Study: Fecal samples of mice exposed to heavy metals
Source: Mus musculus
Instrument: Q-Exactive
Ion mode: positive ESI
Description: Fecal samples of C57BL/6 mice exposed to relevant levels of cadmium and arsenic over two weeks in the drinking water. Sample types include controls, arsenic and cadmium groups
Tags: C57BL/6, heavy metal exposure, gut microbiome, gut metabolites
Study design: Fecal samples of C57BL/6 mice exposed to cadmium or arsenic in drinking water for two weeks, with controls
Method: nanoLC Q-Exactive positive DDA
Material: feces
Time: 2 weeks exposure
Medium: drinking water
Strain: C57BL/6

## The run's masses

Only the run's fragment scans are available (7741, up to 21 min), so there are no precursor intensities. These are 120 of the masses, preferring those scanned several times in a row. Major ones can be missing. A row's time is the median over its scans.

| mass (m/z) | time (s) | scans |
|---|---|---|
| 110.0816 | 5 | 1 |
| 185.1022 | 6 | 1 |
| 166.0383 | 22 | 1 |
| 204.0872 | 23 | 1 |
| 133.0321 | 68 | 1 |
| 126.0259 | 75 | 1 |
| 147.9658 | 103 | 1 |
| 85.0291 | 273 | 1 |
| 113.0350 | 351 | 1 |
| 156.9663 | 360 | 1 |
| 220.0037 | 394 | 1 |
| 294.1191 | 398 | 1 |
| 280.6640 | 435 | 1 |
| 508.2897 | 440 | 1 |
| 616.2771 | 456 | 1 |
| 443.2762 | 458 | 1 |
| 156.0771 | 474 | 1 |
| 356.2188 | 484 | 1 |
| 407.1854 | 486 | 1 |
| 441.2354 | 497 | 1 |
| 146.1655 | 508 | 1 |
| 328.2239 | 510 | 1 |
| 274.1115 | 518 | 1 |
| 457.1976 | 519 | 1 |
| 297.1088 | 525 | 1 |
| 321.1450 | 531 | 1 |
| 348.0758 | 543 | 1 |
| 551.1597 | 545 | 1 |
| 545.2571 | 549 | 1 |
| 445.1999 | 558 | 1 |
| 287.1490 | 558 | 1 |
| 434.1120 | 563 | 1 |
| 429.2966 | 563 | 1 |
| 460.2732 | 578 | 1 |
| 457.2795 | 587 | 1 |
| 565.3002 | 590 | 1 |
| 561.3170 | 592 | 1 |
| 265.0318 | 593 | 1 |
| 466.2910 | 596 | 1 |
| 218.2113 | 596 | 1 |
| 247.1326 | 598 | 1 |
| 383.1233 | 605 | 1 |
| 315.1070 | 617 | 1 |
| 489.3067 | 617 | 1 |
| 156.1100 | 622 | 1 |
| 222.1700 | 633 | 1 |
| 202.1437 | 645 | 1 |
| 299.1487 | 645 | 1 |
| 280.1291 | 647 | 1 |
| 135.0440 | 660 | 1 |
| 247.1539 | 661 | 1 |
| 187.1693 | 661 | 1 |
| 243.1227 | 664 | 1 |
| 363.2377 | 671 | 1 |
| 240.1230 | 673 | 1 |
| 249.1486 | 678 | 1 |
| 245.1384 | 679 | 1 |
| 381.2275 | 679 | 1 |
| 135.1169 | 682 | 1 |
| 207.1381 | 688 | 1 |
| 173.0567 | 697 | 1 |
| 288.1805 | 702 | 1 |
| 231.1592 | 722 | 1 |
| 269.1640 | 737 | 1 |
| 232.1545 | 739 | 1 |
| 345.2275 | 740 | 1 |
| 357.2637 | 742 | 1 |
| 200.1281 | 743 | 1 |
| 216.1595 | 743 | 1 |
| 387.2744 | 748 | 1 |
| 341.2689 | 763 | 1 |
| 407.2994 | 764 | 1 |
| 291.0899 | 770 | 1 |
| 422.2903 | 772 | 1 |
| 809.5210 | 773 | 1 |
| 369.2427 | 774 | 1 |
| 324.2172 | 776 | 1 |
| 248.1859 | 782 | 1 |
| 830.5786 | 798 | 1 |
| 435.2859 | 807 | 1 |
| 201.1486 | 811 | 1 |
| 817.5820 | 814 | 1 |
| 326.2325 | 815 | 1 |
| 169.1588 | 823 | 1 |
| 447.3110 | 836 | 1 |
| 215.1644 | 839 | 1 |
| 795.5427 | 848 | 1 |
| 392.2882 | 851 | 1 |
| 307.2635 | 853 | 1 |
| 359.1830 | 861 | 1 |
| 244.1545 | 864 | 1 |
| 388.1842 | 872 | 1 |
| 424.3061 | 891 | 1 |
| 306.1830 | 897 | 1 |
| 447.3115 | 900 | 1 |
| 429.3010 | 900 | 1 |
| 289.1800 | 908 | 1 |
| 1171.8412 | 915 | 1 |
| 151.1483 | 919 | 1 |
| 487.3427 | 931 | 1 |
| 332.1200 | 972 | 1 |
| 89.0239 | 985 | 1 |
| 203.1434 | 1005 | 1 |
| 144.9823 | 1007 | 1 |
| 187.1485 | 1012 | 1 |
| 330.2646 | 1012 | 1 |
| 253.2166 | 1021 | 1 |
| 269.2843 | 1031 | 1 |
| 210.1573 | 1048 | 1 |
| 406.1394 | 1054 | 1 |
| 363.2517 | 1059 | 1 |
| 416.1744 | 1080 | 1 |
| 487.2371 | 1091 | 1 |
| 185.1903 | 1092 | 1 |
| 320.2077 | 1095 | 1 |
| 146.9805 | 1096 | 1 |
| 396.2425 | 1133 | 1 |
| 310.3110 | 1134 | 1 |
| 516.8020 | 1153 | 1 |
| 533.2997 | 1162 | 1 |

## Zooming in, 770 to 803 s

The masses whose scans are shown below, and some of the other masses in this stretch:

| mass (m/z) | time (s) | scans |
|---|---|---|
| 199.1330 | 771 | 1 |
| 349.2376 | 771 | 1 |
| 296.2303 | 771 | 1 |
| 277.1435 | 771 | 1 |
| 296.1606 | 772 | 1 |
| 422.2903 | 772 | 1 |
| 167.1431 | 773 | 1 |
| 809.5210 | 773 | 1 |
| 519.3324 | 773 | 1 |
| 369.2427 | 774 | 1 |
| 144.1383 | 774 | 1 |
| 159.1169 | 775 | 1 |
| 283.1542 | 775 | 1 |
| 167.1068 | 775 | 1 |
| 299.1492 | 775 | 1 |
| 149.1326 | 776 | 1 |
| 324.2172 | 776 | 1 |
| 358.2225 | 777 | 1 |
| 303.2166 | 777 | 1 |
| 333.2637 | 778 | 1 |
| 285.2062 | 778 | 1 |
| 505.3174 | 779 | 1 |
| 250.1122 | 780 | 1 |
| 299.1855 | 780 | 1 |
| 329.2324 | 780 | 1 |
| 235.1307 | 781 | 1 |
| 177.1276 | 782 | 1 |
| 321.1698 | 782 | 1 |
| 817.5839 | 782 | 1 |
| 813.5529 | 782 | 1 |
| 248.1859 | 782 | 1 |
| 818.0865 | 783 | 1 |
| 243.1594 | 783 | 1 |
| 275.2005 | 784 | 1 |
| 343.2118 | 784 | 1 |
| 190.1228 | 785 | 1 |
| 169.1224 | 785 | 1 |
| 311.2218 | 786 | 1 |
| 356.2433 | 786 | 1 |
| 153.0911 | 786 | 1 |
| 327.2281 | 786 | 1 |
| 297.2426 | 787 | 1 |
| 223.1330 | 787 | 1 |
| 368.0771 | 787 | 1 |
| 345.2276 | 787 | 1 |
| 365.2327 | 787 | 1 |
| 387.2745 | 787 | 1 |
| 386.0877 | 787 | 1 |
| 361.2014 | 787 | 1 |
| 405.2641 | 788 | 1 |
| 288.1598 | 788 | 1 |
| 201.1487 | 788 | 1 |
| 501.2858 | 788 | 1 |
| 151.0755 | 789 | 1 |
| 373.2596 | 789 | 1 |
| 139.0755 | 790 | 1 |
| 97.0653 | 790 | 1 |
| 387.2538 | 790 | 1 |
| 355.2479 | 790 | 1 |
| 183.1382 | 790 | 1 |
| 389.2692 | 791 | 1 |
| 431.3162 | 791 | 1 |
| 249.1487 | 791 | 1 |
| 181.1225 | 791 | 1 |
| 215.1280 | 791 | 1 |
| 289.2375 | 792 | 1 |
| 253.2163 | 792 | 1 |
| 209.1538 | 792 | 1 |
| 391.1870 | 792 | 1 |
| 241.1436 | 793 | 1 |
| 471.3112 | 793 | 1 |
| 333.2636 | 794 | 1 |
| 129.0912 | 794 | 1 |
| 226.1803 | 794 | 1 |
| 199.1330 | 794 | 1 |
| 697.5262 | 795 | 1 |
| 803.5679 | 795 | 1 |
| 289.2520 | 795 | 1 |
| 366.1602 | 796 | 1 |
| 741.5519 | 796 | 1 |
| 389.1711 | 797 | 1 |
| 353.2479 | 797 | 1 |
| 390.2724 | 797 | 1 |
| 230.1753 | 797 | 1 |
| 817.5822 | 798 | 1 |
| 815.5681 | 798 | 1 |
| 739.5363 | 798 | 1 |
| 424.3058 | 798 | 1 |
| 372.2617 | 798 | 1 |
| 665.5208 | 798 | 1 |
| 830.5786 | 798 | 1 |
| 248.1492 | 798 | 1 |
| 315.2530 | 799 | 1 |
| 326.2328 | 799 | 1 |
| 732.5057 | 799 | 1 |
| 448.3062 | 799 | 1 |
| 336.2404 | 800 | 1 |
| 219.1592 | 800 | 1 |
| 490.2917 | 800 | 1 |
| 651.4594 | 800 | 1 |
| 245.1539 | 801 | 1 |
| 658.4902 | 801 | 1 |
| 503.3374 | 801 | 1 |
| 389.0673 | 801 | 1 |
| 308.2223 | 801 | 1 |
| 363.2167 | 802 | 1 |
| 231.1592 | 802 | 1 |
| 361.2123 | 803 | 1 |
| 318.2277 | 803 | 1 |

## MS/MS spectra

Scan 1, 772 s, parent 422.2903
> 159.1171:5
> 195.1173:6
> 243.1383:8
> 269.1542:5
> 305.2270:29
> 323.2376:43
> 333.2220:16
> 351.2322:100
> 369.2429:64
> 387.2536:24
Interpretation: [M+NH4]+ of C24H36O5; a weak lead is 3a-7,12-diketo-cholanic-acid, CC(CCC(=O)O)C1CCC2C3C(=O)CC4CC(O)CCC4(C)C3CC(=O)C12C or something close to it. (p = 0.69).
Peaks:
  159.1171 = C12H15+
  195.1173 = C15H15+
  305.2270 = C23H29+
  323.2376 = C23H31O+
  333.2220 = C24H29O+
  351.2322 = C24H31O2+
  369.2429 = C24H33O3+
  387.2536 = C24H35O4+
Possible structures for C24H36O5 [M+NH4]+ (probability):
  3a-7,12-diketo-cholanic-acid, CC(CCC(=O)O)C1CCC2C3C(=O)CC4CC(O)CCC4(C)C3CC(=O)C12C, p=23%
  none of these, p=77%

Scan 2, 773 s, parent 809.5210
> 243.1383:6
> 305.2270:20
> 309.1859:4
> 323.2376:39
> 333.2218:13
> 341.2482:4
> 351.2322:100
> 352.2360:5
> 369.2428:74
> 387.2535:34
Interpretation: Elutes with scan 1, and together they fit one molecule, C24H36O5, as [M+NH4]+ there and [2M+H]+ here. That would make the ion C48H73O10+.
Peaks:
  243.1383 = C16H19O2+
  305.2270 = C23H29+
  323.2376 = C23H31O+
  333.2218 = C24H29O+
  351.2322 = C24H31O2+
  369.2428 = C24H33O3+
  387.2535 = C24H35O4+

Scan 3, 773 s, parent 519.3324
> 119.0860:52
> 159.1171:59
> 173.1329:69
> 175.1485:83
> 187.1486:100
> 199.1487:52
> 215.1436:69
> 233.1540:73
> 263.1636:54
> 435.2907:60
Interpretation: Best ion formula, uncertain: C30H47O7+. (p = 0.88).
Peaks:
  119.0860 = C9H11+
  159.1171 = C12H15+
  173.1329 = C13H17+
  175.1485 = C13H19+
  187.1486 = C14H19+
  199.1487 = C15H19+
  215.1436 = C15H19O+
  233.1540 = C15H21O2+
  263.1636 = C16H23O3+
  435.2907 = C29H39O3+

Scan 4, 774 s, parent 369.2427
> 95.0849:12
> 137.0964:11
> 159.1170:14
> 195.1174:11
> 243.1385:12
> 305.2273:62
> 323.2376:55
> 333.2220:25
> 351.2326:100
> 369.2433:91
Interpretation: Elutes with scan 1, and the two masses fit one molecule, C24H36O5, as [M+NH4]+ there and [M+H-2H2O]+ here. So this ion is probably C24H33O3+.
Peaks:
  95.0849 = C7H11+
  137.0964 = C9H13O+
  159.1170 = C12H15+
  195.1174 = C15H15+
  243.1385 = C16H19O2+
  305.2273 = C23H29+
  323.2376 = C23H31O+
  333.2220 = C24H29O+
  351.2326 = C24H31O2+
  369.2433 = C24H33O3+ (precursor)

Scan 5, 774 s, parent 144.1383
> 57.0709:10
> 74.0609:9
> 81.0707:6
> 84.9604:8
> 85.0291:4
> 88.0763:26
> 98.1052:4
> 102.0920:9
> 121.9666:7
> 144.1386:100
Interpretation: C8H18NO+; most likely C8H17NO as [M+H]+. No structure assigned. (p = 0.95).
Peaks:
  57.0709 = C4H9+
  74.0609 = C3H8NO+
  81.0707 = C6H9+
  88.0763 = C4H10NO+
  102.0920 = C5H12NO+
  144.1386 = C8H18NO+ (precursor)
Possible structures for C8H17NO [M+H]+ (probability):
  Octanamide, CCCCCCCC(N)=O, p=38%
  none of these, p=62%

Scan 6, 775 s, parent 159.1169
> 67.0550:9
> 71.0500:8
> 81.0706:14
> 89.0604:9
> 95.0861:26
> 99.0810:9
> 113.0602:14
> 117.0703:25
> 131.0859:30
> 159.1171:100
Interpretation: Ion formula C12H15+; adduct and structure open. (p = 0.97).
Peaks:
  67.0550 = C5H7+
  81.0706 = C6H9+
  95.0861 = C7H11+
  117.0703 = C9H9+
  131.0859 = C10H11+
  159.1171 = C12H15+ (precursor)

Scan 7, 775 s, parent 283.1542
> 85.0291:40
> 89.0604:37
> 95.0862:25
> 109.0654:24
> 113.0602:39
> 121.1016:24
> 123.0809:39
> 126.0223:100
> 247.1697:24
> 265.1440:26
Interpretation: C15H23O5+; most likely C15H22O5 as [M+H]+. No structure assigned. (p = 0.92).
Peaks:
  85.0291 = C4H5O2+
  89.0604 = C4H9O2+
  95.0862 = C7H11+
  109.0654 = C7H9O+
  113.0602 = C6H9O2+
  121.1016 = C9H13+
  123.0809 = C8H11O+
  265.1440 = C15H21O4+
Possible structures for C15H22O5 [M+H]+ (probability):
  CC1CCC23OOC(C)(O2)C2OC3(C1)C(C)C(=O)C2C, p=6%
  artemisinin, CC1CCC2C(C)C(=O)OC3OC4(C)CCC1C32OO4, p=5%
  CC1CCC2CC(=O)OC3(C)OC4(C)CCC1C23OO4, p=5%
  CC(C=CC1(O)C2(C)COC1(C)CC(O)C2)=CC(=O)O, p=4%
  CC1CCC2C(C)C(=O)OC23C2OOC(C)(CCC13)O2, p=3%
  none of these, p=77%

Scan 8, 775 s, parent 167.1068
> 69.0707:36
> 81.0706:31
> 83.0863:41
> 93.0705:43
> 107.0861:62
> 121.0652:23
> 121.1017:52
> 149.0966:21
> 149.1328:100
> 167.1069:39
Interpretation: Ion formula C10H15O2+; adduct and structure open. (p = 0.99).
Peaks:
  69.0707 = C5H9+
  81.0706 = C6H9+
  83.0863 = C6H11+
  93.0705 = C7H9+
  107.0861 = C8H11+
  121.0652 = C8H9O+
  121.1017 = C9H13+
  149.0966 = C10H13O+
  167.1069 = C10H15O2+ (precursor)

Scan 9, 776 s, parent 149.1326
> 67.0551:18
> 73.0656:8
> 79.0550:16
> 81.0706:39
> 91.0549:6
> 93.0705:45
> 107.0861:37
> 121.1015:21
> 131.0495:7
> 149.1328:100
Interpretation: Ion formula C11H17+; adduct and structure open. (p = 1.00).
Peaks:
  67.0551 = C5H7+
  79.0550 = C6H7+
  81.0706 = C6H9+
  91.0549 = C7H7+
  93.0705 = C7H9+
  107.0861 = C8H11+
  121.1015 = C9H13+
  149.1328 = C11H17+ (precursor)

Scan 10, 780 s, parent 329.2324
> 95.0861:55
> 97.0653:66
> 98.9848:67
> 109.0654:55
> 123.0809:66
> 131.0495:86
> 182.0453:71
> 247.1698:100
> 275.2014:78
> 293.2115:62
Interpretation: A weak lead: FA 18:2;O3, C18H32O5, [M+H]+. (p = 0.52).
Peaks:
  95.0861 = C7H11+
  97.0653 = C6H9O+
  109.0654 = C7H9O+
  123.0809 = C8H11O+
  131.0495 = C9H7O+
  247.1698 = C16H23O2+
  275.2014 = C18H27O2+
  293.2115 = C18H29O3+

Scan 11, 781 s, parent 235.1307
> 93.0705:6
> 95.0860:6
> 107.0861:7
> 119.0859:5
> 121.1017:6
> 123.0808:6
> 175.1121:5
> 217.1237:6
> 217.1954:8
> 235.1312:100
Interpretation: C12H20NaO3+; most likely C12H20O3 as [M+Na]+. No structure assigned. This ion alone may not settle the call. (p = 0.87).
Peaks:
  93.0705 = C7H9+
  95.0860 = C7H11+
  107.0861 = C8H11+
  119.0859 = C9H11+
  121.1017 = C9H13+
  123.0808 = C8H11O+
  175.1121 = C12H15O+
  235.1312 = C12H20NaO3+ (precursor)

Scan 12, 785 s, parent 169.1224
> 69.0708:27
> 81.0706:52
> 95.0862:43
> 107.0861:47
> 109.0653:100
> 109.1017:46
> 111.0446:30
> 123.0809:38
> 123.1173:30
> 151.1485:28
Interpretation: Ion formula C10H17O2+; adduct and structure open. (p = 1.00).
Peaks:
  69.0708 = C5H9+
  81.0706 = C6H9+
  95.0862 = C7H11+
  107.0861 = C8H11+
  109.0653 = C7H9O+
  109.1017 = C8H13+
  111.0446 = C6H7O2+
  123.0809 = C8H11O+
  123.1173 = C9H15+

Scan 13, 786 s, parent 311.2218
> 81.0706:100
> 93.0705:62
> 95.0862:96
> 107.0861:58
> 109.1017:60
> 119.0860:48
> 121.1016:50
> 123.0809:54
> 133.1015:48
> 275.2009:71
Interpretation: Ion formula C18H31O4+; adduct and structure open. (p = 1.00). Likely class: Fatty Acyls.
Peaks:
  81.0706 = C6H9+
  93.0705 = C7H9+
  95.0862 = C7H11+
  107.0861 = C8H11+
  109.1017 = C8H13+
  119.0860 = C9H11+
  121.1016 = C9H13+
  123.0809 = C8H11O+
  133.1015 = C10H13+
  275.2009 = C18H27O2+

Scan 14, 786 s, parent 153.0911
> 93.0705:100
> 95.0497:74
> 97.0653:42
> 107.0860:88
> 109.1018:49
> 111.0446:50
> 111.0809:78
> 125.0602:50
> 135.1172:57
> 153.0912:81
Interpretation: Ion formula C9H13O2+; adduct and structure open. (p = 1.00).
Peaks:
  93.0705 = C7H9+
  95.0497 = C6H7O+
  97.0653 = C6H9O+
  107.0860 = C8H11+
  109.1018 = C8H13+
  111.0446 = C6H7O2+
  111.0809 = C7H11O+
  125.0602 = C7H9O2+
  153.0912 = C9H13O2+ (precursor)

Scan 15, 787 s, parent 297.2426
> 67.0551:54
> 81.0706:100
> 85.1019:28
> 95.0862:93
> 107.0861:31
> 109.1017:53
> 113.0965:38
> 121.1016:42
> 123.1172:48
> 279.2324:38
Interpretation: A weak lead: FA 18:1;O2, C18H34O4, [M+H-H2O]+. (p = 0.54).
Peaks:
  67.0551 = C5H7+
  81.0706 = C6H9+
  85.1019 = C6H13+
  95.0862 = C7H11+
  107.0861 = C8H11+
  109.1017 = C8H13+
  113.0965 = C7H13O+
  121.1016 = C9H13+
  123.1172 = C9H15+
  279.2324 = C18H31O2+

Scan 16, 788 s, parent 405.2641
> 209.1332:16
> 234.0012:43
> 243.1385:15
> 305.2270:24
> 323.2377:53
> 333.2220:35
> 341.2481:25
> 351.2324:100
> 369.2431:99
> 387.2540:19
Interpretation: C24H37O5+; most likely C24H36O5 as [M+H]+. No structure assigned. (p = 0.83).
Peaks:
  209.1332 = C16H17+
  243.1385 = C16H19O2+
  305.2270 = C23H29+
  323.2377 = C23H31O+
  333.2220 = C24H29O+
  341.2481 = C23H33O2+
  351.2324 = C24H31O2+
  369.2431 = C24H33O3+
  387.2540 = C24H35O4+
Possible structures for C24H36O5 [M+H]+ (probability):
  12alpha-hydroxy-3,7-diketocholanic acid, CC(CCC(=O)O)C1CCC2C3C(=O)CC4CC(=O)CCC4(C)C3CC(O)C12C, p=15%
  3alpha,12alpha-Dihydroxy-6-oxo-5beta-chol-7-en-24-oic Acid, CC(CCC(=O)O)C1CCC2C3=CC(=O)C4CC(O)CCC4(C)C3CC(O)C21C, p=9%
  6,7-diketolithocholic acid, CC(CCC(=O)O)C1CCC2C3C(=O)C(=O)C4CC(O)CCC4(C)C3CCC12C, p=4%
  3alpha-Hydroxy-1,7-dioxo-5beta-cholan-24-oic Acid, CC(CCC(=O)O)C1CCC2C3C(=O)CC4CC(O)CC(=O)C4(C)C3CCC12C, p=4%
  2beta,3beta-Dihydroxy-6-oxo-5alpha-chol-7-en-24-oic acid, CC(CCC(=O)O)C1CCC2C3=CC(=O)C4CC(O)C(O)CC4(C)C3CCC21C, p=3%
  none of these, p=65%

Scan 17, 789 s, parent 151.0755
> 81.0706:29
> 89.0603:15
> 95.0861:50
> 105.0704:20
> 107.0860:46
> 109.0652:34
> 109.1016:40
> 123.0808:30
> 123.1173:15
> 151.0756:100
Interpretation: Ion formula C9H11O2+; adduct and structure open. (p = 1.00).
Peaks:
  81.0706 = C6H9+
  95.0861 = C7H11+
  105.0704 = C8H9+
  107.0860 = C8H11+
  109.0652 = C7H9O+
  123.0808 = C8H11O+
  151.0756 = C9H11O2+ (precursor)

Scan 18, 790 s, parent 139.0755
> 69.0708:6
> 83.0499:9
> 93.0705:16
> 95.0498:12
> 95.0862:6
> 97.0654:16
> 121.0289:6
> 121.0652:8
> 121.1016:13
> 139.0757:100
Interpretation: C8H11O2+; most likely C8H10O2 as [M+H]+. No structure assigned. (p = 0.96).
Peaks:
  69.0708 = C5H9+
  83.0499 = C5H7O+
  93.0705 = C7H9+
  95.0498 = C6H7O+
  95.0862 = C7H11+
  97.0654 = C6H9O+
  121.0652 = C8H9O+
  139.0757 = C8H11O2+ (precursor)

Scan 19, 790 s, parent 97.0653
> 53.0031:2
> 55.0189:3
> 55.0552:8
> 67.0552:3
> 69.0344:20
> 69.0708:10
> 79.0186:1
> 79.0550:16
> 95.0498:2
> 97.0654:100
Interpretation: Ion formula C6H9O+; adduct and structure open. (p = 1.00).
Peaks:
  53.0031 = C3HO+
  55.0189 = C3H3O+
  55.0552 = C4H7+
  67.0552 = C5H7+
  69.0344 = C4H5O+
  69.0708 = C5H9+
  79.0550 = C6H7+
  97.0654 = C6H9O+ (precursor)

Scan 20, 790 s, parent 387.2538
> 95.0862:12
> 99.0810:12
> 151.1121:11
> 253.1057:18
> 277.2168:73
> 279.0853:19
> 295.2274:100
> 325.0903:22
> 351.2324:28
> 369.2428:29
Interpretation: Ion formula C24H35O4+; adduct and structure open. (p = 1.00). Likely class: Steroids and steroid derivatives.
Peaks:
  95.0862 = C7H11+
  99.0810 = C6H11O+
  151.1121 = C10H15O+
  277.2168 = C18H29O2+
  295.2274 = C18H31O3+
  351.2324 = C24H31O2+
  369.2428 = C24H33O3+

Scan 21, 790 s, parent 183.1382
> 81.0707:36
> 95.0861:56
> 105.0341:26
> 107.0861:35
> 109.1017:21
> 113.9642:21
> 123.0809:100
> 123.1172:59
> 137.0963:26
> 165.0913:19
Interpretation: Ion formula C11H19O2+; adduct and structure open. (p = 1.00).
Peaks:
  81.0707 = C6H9+
  95.0861 = C7H11+
  107.0861 = C8H11+
  109.1017 = C8H13+
  123.0809 = C8H11O+
  123.1172 = C9H15+
  137.0963 = C9H13O+

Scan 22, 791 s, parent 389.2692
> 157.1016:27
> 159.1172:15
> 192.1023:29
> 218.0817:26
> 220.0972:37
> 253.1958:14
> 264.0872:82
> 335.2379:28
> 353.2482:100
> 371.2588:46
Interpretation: Ion formula C24H37O4+; adduct and structure open. (p = 1.00).
Peaks:
  157.1016 = C12H13+
  159.1172 = C12H15+
  253.1958 = C19H25+
  335.2379 = C24H31O+
  353.2482 = C24H33O2+
  371.2588 = C24H35O3+

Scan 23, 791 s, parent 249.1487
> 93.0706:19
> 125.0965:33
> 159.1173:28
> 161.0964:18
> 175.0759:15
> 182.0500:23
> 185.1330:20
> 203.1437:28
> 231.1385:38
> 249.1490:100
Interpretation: C15H21O3+; most likely C15H20O3 as [M+H]+. No structure assigned. (p = 0.85).
Peaks:
  93.0706 = C7H9+
  125.0965 = C8H13O+
  159.1173 = C12H15+
  161.0964 = C11H13O+
  175.0759 = C11H11O2+
  185.1330 = C14H17+
  203.1437 = C14H19O+
  231.1385 = C15H19O2+
  249.1490 = C15H21O3+ (precursor)
Possible structures for C15H20O3 [M+H]+ (probability):
  Atractylenolide III, C=C1CCCC2(C)CC3(O)OC(=O)C(C)=C3CC12, p=46%
  telekin, C=C1C(=O)OC2CC3(C)CCCC(=C)C3(O)CC12, p=4%
  parthenolide, C=C1C(=O)OC2C1CCC(C)=CCCC1(C)OC21, p=3%
  none of these, p=47%

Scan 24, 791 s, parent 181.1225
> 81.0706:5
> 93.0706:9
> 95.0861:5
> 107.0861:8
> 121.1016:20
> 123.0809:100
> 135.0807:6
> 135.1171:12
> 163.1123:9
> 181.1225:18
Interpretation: Ion formula C11H17O2+; adduct and structure open. (p = 1.00).
Peaks:
  81.0706 = C6H9+
  93.0706 = C7H9+
  95.0861 = C7H11+
  107.0861 = C8H11+
  121.1016 = C9H13+
  123.0809 = C8H11O+
  135.0807 = C9H11O+
  135.1171 = C10H15+
  163.1123 = C11H15O+
  181.1225 = C11H17O2+ (precursor)

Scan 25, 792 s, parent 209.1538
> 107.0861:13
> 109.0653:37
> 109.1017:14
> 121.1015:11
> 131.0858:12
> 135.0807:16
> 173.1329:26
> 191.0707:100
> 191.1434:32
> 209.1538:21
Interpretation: Ion formula C13H21O2+; adduct and structure open. (p = 1.00).
Peaks:
  107.0861 = C8H11+
  109.0653 = C7H9O+
  109.1017 = C8H13+
  121.1015 = C9H13+
  131.0858 = C10H11+
  135.0807 = C9H11O+
  173.1329 = C13H17+
  191.1434 = C13H19O+
  209.1538 = C13H21O2+ (precursor)

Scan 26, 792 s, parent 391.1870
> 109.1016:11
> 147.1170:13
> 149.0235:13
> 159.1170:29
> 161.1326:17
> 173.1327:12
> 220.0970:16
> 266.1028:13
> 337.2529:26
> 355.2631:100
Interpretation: Fragments with one fitting formula: 173.1327 C13H17+, 161.1326 C12H17+, 159.1170 C12H15+, 147.1170 C11H15+, 109.1016 C8H13+.

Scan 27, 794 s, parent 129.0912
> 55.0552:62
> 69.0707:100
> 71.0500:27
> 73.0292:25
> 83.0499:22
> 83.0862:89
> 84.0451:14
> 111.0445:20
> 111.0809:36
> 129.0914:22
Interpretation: C7H13O2+; most likely C7H12O2 as [M+H]+. No structure assigned. (p = 0.90).
Peaks:
  55.0552 = C4H7+
  69.0707 = C5H9+
  71.0500 = C4H7O+
  73.0292 = C3H5O2+
  83.0499 = C5H7O+
  83.0862 = C6H11+
  111.0809 = C7H11O+
  129.0914 = C7H13O2+ (precursor)

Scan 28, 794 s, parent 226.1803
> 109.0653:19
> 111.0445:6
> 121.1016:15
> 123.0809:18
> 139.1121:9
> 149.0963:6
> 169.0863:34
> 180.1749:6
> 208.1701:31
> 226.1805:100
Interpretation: Ion formula C13H24NO2+; adduct and structure open. (p = 0.95).
Peaks:
  109.0653 = C7H9O+
  111.0445 = C6H7O2+
  121.1016 = C9H13+
  123.0809 = C8H11O+
  139.1121 = C9H15O+
  149.0963 = C10H13O+
  180.1749 = C12H22N+
  208.1701 = C13H22NO+
  226.1805 = C13H24NO2+ (precursor)

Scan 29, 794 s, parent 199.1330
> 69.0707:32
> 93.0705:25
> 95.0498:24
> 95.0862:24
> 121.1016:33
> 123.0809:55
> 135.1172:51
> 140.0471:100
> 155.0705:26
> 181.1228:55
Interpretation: C11H19O3+; most likely C11H18O3 as [M+H]+. No structure assigned. (p = 0.88).
Peaks:
  69.0707 = C5H9+
  93.0705 = C7H9+
  95.0498 = C6H7O+
  95.0862 = C7H11+
  121.1016 = C9H13+
  123.0809 = C8H11O+
  135.1172 = C10H15+
  155.0705 = C8H11O3+
  181.1228 = C11H17O2+

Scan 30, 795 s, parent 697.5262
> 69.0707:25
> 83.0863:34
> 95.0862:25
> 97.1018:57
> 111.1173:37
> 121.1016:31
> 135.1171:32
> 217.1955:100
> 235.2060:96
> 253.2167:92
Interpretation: Tentative formulas, best first: C40H73O9+, score 0.70. The first would be C40H72O9 as [M+H]+. If C40H73O9+: fragments: 253.2167 C16H29O2+, 235.2060 C16H27O+, 217.1955 C16H25+, 135.1171 C10H15+, 121.1016 C9H13+, 111.1173 C8H15+, 97.1018 C7H13+, 95.0862 C7H11+, 83.0863 C6H11+, 69.0707 C5H9+.

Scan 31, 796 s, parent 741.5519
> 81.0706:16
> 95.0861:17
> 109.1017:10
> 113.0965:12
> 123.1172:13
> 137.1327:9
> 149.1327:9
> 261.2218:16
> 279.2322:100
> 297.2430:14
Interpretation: Best ion formula, uncertain: C42H77O10+. (p = 0.56).
Peaks:
  81.0706 = C6H9+
  95.0861 = C7H11+
  109.1017 = C8H13+
  113.0965 = C7H13O+
  123.1172 = C9H15+
  137.1327 = C10H17+
  149.1327 = C11H17+
  261.2218 = C18H29O+
  279.2322 = C18H31O2+
  297.2430 = C18H33O3+

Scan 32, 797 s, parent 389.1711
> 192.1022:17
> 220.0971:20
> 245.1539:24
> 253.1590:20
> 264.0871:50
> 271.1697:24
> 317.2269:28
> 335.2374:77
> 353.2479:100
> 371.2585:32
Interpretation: Best ion formula, uncertain: C20H25N2O6+. A better scan would help confirm this. Much of the strong signal is not assigned to this ion.

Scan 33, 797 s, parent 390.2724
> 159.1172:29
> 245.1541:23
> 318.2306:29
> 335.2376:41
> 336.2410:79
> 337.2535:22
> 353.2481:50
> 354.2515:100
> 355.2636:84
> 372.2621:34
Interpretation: Best ion formula, uncertain: C24H37O4+. The selected precursor is its M+1 isotope peak.

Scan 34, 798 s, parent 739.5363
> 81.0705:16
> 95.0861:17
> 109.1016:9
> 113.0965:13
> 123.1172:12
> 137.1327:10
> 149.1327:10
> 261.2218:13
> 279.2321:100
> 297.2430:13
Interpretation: Fragments with one fitting formula: 149.1327 C11H17+, 137.1327 C10H17+, 123.1172 C9H15+, 109.1016 C8H13+, 95.0861 C7H11+, 81.0705 C6H9+. Tentative formulas, best first: C42H75O10+, score 0.47.

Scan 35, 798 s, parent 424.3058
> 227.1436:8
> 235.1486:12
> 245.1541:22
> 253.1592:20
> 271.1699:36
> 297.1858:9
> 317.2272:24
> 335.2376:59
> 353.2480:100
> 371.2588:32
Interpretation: Tentatively 7-Ketodeoxycholic acid, CC(CCC(=O)O)C1CCC2C3C(=O)CC4CC(O)CCC4(C)C3CC(O)C12C (C24H38O5, [M+NH4]+). (p = 0.66).
Peaks:
  227.1436 = C16H19O+
  335.2376 = C24H31O+
  353.2480 = C24H33O2+
  371.2588 = C24H35O3+
Possible structures for C24H38O5 [M+NH4]+ (probability):
  7-Ketodeoxycholic acid, CC(CCC(=O)O)C1CCC2C3C(=O)CC4CC(O)CCC4(C)C3CC(O)C12C, p=66%
  none of these, p=34%

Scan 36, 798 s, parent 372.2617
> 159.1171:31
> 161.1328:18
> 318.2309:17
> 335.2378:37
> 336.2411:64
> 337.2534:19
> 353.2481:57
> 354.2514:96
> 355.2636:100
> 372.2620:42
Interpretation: Best ion formula, uncertain: C24H35O3+. The selected precursor is its M+1 isotope peak.

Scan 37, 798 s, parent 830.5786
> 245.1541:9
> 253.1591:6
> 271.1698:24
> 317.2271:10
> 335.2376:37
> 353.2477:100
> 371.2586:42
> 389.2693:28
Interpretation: Appears at about the same time as scan 35, and the two masses fit one molecule, C24H38O5, as [M+NH4]+ there and [2M+NH4]+ here. Without that clue: [2M+NH4]+ of C24H38O5; a weak lead is CC(CCC(=O)O)C1CCC2C3C(=O)C(O)C4CC(O)CCC4(C)C3CCC12C or something close to it. (p = 0.69). Likely class: Steroids and steroid derivatives. This ion alone may not settle the call.
Peaks:
  245.1541 = C16H21O2+
  253.1591 = C18H21O+
  271.1698 = C18H23O2+
  317.2271 = C24H29+
  335.2376 = C24H31O+
  353.2477 = C24H33O2+
  371.2586 = C24H35O3+
  389.2693 = C24H37O4+

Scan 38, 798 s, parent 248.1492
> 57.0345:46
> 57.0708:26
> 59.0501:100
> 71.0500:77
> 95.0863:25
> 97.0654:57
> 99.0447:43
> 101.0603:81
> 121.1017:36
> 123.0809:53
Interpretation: C11H22NO5+; most likely C11H18O5 as [M+NH4]+. No structure assigned. (p = 0.87).
Peaks:
  57.0345 = C3H5O+
  57.0708 = C4H9+
  59.0501 = C3H7O+
  71.0500 = C4H7O+
  95.0863 = C7H11+
  97.0654 = C6H9O+
  99.0447 = C5H7O2+
  101.0603 = C5H9O2+
  121.1017 = C9H13+
  123.0809 = C8H11O+

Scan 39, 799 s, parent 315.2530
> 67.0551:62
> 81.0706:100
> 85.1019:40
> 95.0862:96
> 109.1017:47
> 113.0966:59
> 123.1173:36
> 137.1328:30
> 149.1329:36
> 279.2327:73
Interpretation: C18H35O4+; most likely C18H34O4 as [M+H]+. No structure assigned. (p = 0.93).
Peaks:
  67.0551 = C5H7+
  81.0706 = C6H9+
  85.1019 = C6H13+
  95.0862 = C7H11+
  109.1017 = C8H13+
  113.0966 = C7H13O+
  123.1173 = C9H15+
  137.1328 = C10H17+
  149.1329 = C11H17+
  279.2327 = C18H31O2+

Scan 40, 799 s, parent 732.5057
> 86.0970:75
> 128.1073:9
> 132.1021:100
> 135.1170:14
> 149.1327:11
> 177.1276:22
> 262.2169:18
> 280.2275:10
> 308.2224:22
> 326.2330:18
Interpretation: Tentative formulas, best first: C42H70NO9+, score 0.55. The first would be C42H69NO9 as [M+H]+. If C42H70NO9+: fragment formulas: 326.2330 C18H32NO4+, 308.2224 C18H30NO3+, 280.2275 C17H30NO2+, 262.2169 C17H28NO+, 177.1276 C12H17O+, 149.1327 C11H17+, 135.1170 C10H15+, 132.1021 C6H14NO2+, 128.1073 C7H14NO+, 86.0970 C5H12N+.

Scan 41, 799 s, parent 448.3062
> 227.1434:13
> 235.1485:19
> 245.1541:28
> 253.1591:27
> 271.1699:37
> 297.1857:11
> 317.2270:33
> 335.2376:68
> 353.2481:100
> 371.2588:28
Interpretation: Best ion formula, uncertain: C26H42NO5+. (p = 0.79).
Peaks:
  227.1434 = C16H19O+
  235.1485 = C18H19+
  245.1541 = C16H21O2+
  271.1699 = C18H23O2+
  317.2270 = C24H29+
  335.2376 = C24H31O+
  353.2481 = C24H33O2+
  371.2588 = C24H35O3+

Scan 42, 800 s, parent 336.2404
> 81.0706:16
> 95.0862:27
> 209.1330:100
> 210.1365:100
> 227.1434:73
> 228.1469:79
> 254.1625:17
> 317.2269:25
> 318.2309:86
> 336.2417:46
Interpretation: Neutral losses: H2O to 318.2309. Fragments with one fitting formula: 95.0862 C7H11+, 81.0706 C6H9+.

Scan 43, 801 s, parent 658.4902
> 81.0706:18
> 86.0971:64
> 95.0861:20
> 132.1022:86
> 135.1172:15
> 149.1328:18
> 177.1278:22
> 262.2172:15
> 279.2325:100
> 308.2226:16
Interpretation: Best ion formula, uncertain: C36H68NO9+. (p = 0.56).
Peaks:
  81.0706 = C6H9+
  86.0971 = C5H12N+
  95.0861 = C7H11+
  132.1022 = C6H14NO2+
  135.1172 = C10H15+
  149.1328 = C11H17+
  177.1278 = C12H17O+
  262.2172 = C17H28NO+
  279.2325 = C18H31O2+
  308.2226 = C18H30NO3+

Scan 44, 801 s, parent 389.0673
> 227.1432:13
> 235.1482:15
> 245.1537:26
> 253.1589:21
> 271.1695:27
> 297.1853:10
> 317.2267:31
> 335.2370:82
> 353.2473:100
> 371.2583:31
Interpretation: Unknown.

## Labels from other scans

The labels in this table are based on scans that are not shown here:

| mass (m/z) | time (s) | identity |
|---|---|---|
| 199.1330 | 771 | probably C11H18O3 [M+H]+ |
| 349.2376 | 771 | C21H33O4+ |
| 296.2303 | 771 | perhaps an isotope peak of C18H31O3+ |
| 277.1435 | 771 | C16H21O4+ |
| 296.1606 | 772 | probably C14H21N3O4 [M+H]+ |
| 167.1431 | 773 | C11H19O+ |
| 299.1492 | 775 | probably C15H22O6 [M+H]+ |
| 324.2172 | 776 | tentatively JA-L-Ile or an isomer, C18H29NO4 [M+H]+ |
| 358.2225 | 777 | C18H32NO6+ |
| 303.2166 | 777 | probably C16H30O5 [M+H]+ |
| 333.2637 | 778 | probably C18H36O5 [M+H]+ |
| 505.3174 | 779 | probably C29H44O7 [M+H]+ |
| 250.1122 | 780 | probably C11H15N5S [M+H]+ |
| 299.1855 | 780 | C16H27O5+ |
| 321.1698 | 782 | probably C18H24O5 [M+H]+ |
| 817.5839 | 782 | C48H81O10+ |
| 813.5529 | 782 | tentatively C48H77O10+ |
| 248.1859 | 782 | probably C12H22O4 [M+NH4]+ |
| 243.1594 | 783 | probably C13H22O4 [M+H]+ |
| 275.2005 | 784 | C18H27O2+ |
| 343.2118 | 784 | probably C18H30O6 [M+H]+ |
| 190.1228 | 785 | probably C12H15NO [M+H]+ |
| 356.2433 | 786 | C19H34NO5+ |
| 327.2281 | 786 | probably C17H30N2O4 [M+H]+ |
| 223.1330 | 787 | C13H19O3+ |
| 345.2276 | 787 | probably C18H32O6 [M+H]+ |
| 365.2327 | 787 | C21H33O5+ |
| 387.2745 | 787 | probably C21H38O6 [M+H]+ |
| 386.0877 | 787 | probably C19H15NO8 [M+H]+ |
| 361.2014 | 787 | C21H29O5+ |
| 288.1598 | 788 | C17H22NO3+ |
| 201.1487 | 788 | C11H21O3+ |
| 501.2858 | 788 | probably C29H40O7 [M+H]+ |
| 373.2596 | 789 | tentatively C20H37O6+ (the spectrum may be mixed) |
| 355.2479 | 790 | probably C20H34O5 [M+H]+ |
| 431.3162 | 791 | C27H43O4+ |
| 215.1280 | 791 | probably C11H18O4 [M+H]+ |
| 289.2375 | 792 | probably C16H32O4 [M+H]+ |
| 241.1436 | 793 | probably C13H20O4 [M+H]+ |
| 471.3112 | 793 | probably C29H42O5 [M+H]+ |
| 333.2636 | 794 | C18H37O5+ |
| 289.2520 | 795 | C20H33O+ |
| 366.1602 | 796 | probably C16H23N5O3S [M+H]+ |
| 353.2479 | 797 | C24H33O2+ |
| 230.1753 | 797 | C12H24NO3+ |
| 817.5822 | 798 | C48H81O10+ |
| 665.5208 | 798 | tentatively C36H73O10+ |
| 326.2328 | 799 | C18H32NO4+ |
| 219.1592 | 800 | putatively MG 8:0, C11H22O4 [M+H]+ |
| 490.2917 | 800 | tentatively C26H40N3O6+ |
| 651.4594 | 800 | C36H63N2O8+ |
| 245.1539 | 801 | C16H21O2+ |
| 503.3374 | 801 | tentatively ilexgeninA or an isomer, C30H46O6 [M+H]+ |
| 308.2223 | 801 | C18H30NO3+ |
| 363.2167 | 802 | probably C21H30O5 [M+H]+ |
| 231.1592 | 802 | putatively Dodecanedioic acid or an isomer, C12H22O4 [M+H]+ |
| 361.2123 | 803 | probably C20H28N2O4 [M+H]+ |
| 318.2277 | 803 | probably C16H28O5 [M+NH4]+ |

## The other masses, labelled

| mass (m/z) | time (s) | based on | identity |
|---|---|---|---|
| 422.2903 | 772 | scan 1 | tentatively 3a-7,12-diketo-cholanic-acid or an isomer, C24H36O5 [M+NH4]+ |
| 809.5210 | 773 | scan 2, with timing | probably [2M+H]+ of the molecule that gives 422.2903 (tentatively 3a-7,12-diketo-cholanic-acid or an isomer) |
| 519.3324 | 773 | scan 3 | tentatively C30H47O7+ |
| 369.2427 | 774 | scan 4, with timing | probably [M+H-2H2O]+ of the molecule that gives 422.2903 (tentatively 3a-7,12-diketo-cholanic-acid or an isomer) |
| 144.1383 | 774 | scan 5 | probably C8H17NO [M+H]+ |
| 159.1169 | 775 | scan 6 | C12H15+ |
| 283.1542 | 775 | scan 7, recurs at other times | probably C15H22O5 [M+H]+ (perhaps background, or a peak's tail) |
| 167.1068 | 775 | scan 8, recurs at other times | C10H15O2+ (perhaps background, or a peak's tail) |
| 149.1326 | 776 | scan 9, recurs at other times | C11H17+ (perhaps background, or a peak's tail) |
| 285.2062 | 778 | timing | probably [M+H-H2O]+ of the molecule that gives 303.2166 (C16H30O5) |
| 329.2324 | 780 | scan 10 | tentatively FA 18:2;O3, C18H32O5 [M+H]+ |
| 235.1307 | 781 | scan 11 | probably C12H20O3 [M+Na]+ |
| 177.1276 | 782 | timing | probably [M+H-2H2O]+ of the molecule that gives 235.1307 (C12H20O3) |
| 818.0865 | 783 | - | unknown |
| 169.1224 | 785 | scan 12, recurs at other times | C10H17O2+ (perhaps background, or a peak's tail) |
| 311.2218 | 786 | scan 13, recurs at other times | C18H31O4+ (perhaps background, or a peak's tail) |
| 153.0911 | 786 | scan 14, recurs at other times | C9H13O2+ (perhaps background, or a peak's tail) |
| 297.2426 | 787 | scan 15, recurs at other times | tentatively FA 18:1;O2, C18H34O4 [M+H-H2O]+ (perhaps background, or a peak's tail) |
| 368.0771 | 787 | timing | probably [M+H-H2O]+ of the molecule that gives 386.0877 (C19H15NO8) |
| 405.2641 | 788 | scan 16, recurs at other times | probably C24H36O5 [M+H]+ (perhaps background, or a peak's tail) |
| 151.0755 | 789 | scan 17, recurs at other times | C9H11O2+ (perhaps background, or a peak's tail) |
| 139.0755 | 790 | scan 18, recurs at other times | probably C8H10O2 [M+H]+ (perhaps background, or a peak's tail) |
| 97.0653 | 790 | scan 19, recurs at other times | C6H9O+ (perhaps background, or a peak's tail) |
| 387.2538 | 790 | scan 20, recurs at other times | C24H35O4+ (perhaps background, or a peak's tail) |
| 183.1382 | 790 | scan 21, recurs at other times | C11H19O2+ (perhaps background, or a peak's tail) |
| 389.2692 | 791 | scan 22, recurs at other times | C24H37O4+ (perhaps background, or a peak's tail) |
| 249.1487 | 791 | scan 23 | probably C15H20O3 [M+H]+ |
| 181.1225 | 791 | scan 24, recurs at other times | C11H17O2+ (perhaps background, or a peak's tail) |
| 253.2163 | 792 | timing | probably [M+H-2H2O]+ of the molecule that gives 289.2375 (C16H32O4) |
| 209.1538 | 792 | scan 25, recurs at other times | C13H21O2+ (perhaps background, or a peak's tail) |
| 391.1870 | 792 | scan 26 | unknown |
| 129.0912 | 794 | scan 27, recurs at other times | probably C7H12O2 [M+H]+ (perhaps background, or a peak's tail) |
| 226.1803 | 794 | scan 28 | C13H24NO2+ |
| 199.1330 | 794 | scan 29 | probably C11H18O3 [M+H]+ |
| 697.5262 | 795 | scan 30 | unknown |
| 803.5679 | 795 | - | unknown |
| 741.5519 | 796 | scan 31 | tentatively C42H77O10+ |
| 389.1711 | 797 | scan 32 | tentatively C20H25N2O6+ (the spectrum may be mixed) |
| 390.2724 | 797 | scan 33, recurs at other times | perhaps an isotope peak of C24H37O4+ (perhaps background, or a peak's tail) |
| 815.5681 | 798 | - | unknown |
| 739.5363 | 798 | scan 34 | unknown |
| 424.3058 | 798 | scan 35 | tentatively 7-Ketodeoxycholic acid, C24H38O5 [M+NH4]+ |
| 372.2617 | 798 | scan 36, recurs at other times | perhaps an isotope peak of C24H35O3+ (perhaps background, or a peak's tail) |
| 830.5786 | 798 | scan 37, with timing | tentatively CC(CCC(=O)O)C1CCC2C3C(=O)C(O)C4CC(O)CCC4(C)C3CCC12C or an isomer, C24H38O5 [2M+NH4]+, though it may just be [2M+NH4]+ of the molecule that gives 424.3058 (tentatively 7-Ketodeoxycholic acid) |
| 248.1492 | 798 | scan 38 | probably C11H18O5 [M+NH4]+ |
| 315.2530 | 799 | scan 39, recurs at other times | probably C18H34O4 [M+H]+ (perhaps background, or a peak's tail) |
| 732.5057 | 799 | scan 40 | unknown |
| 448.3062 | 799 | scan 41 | tentatively C26H42NO5+ |
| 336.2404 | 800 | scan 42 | unknown |
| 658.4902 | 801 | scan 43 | tentatively C36H68NO9+ |
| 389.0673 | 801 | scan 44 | unknown |

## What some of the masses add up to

- At 772 s, 3 masses probably come from one molecule, tentatively 3a-7,12-diketo-cholanic-acid or an isomer (C24H36O5): 422.2903 [M+NH4]+, 369.2427 [M+H-2H2O]+ and 809.5210 [2M+H]+.
- At 777 s, 2 masses probably come from one molecule, C16H30O5: 303.2166 [M+H]+ and 285.2062 [M+H-H2O]+.
- At 781 s, 2 masses probably come from one molecule, C12H20O3: 235.1307 [M+Na]+ and 177.1276 [M+H-2H2O]+.
- At 787 s, 2 masses probably come from one molecule, C19H15NO8: 386.0877 [M+H]+ and 368.0771 [M+H-H2O]+.
- At 792 s, 2 masses probably come from one molecule, C16H32O4: 289.2375 [M+H]+ and 253.2163 [M+H-2H2O]+.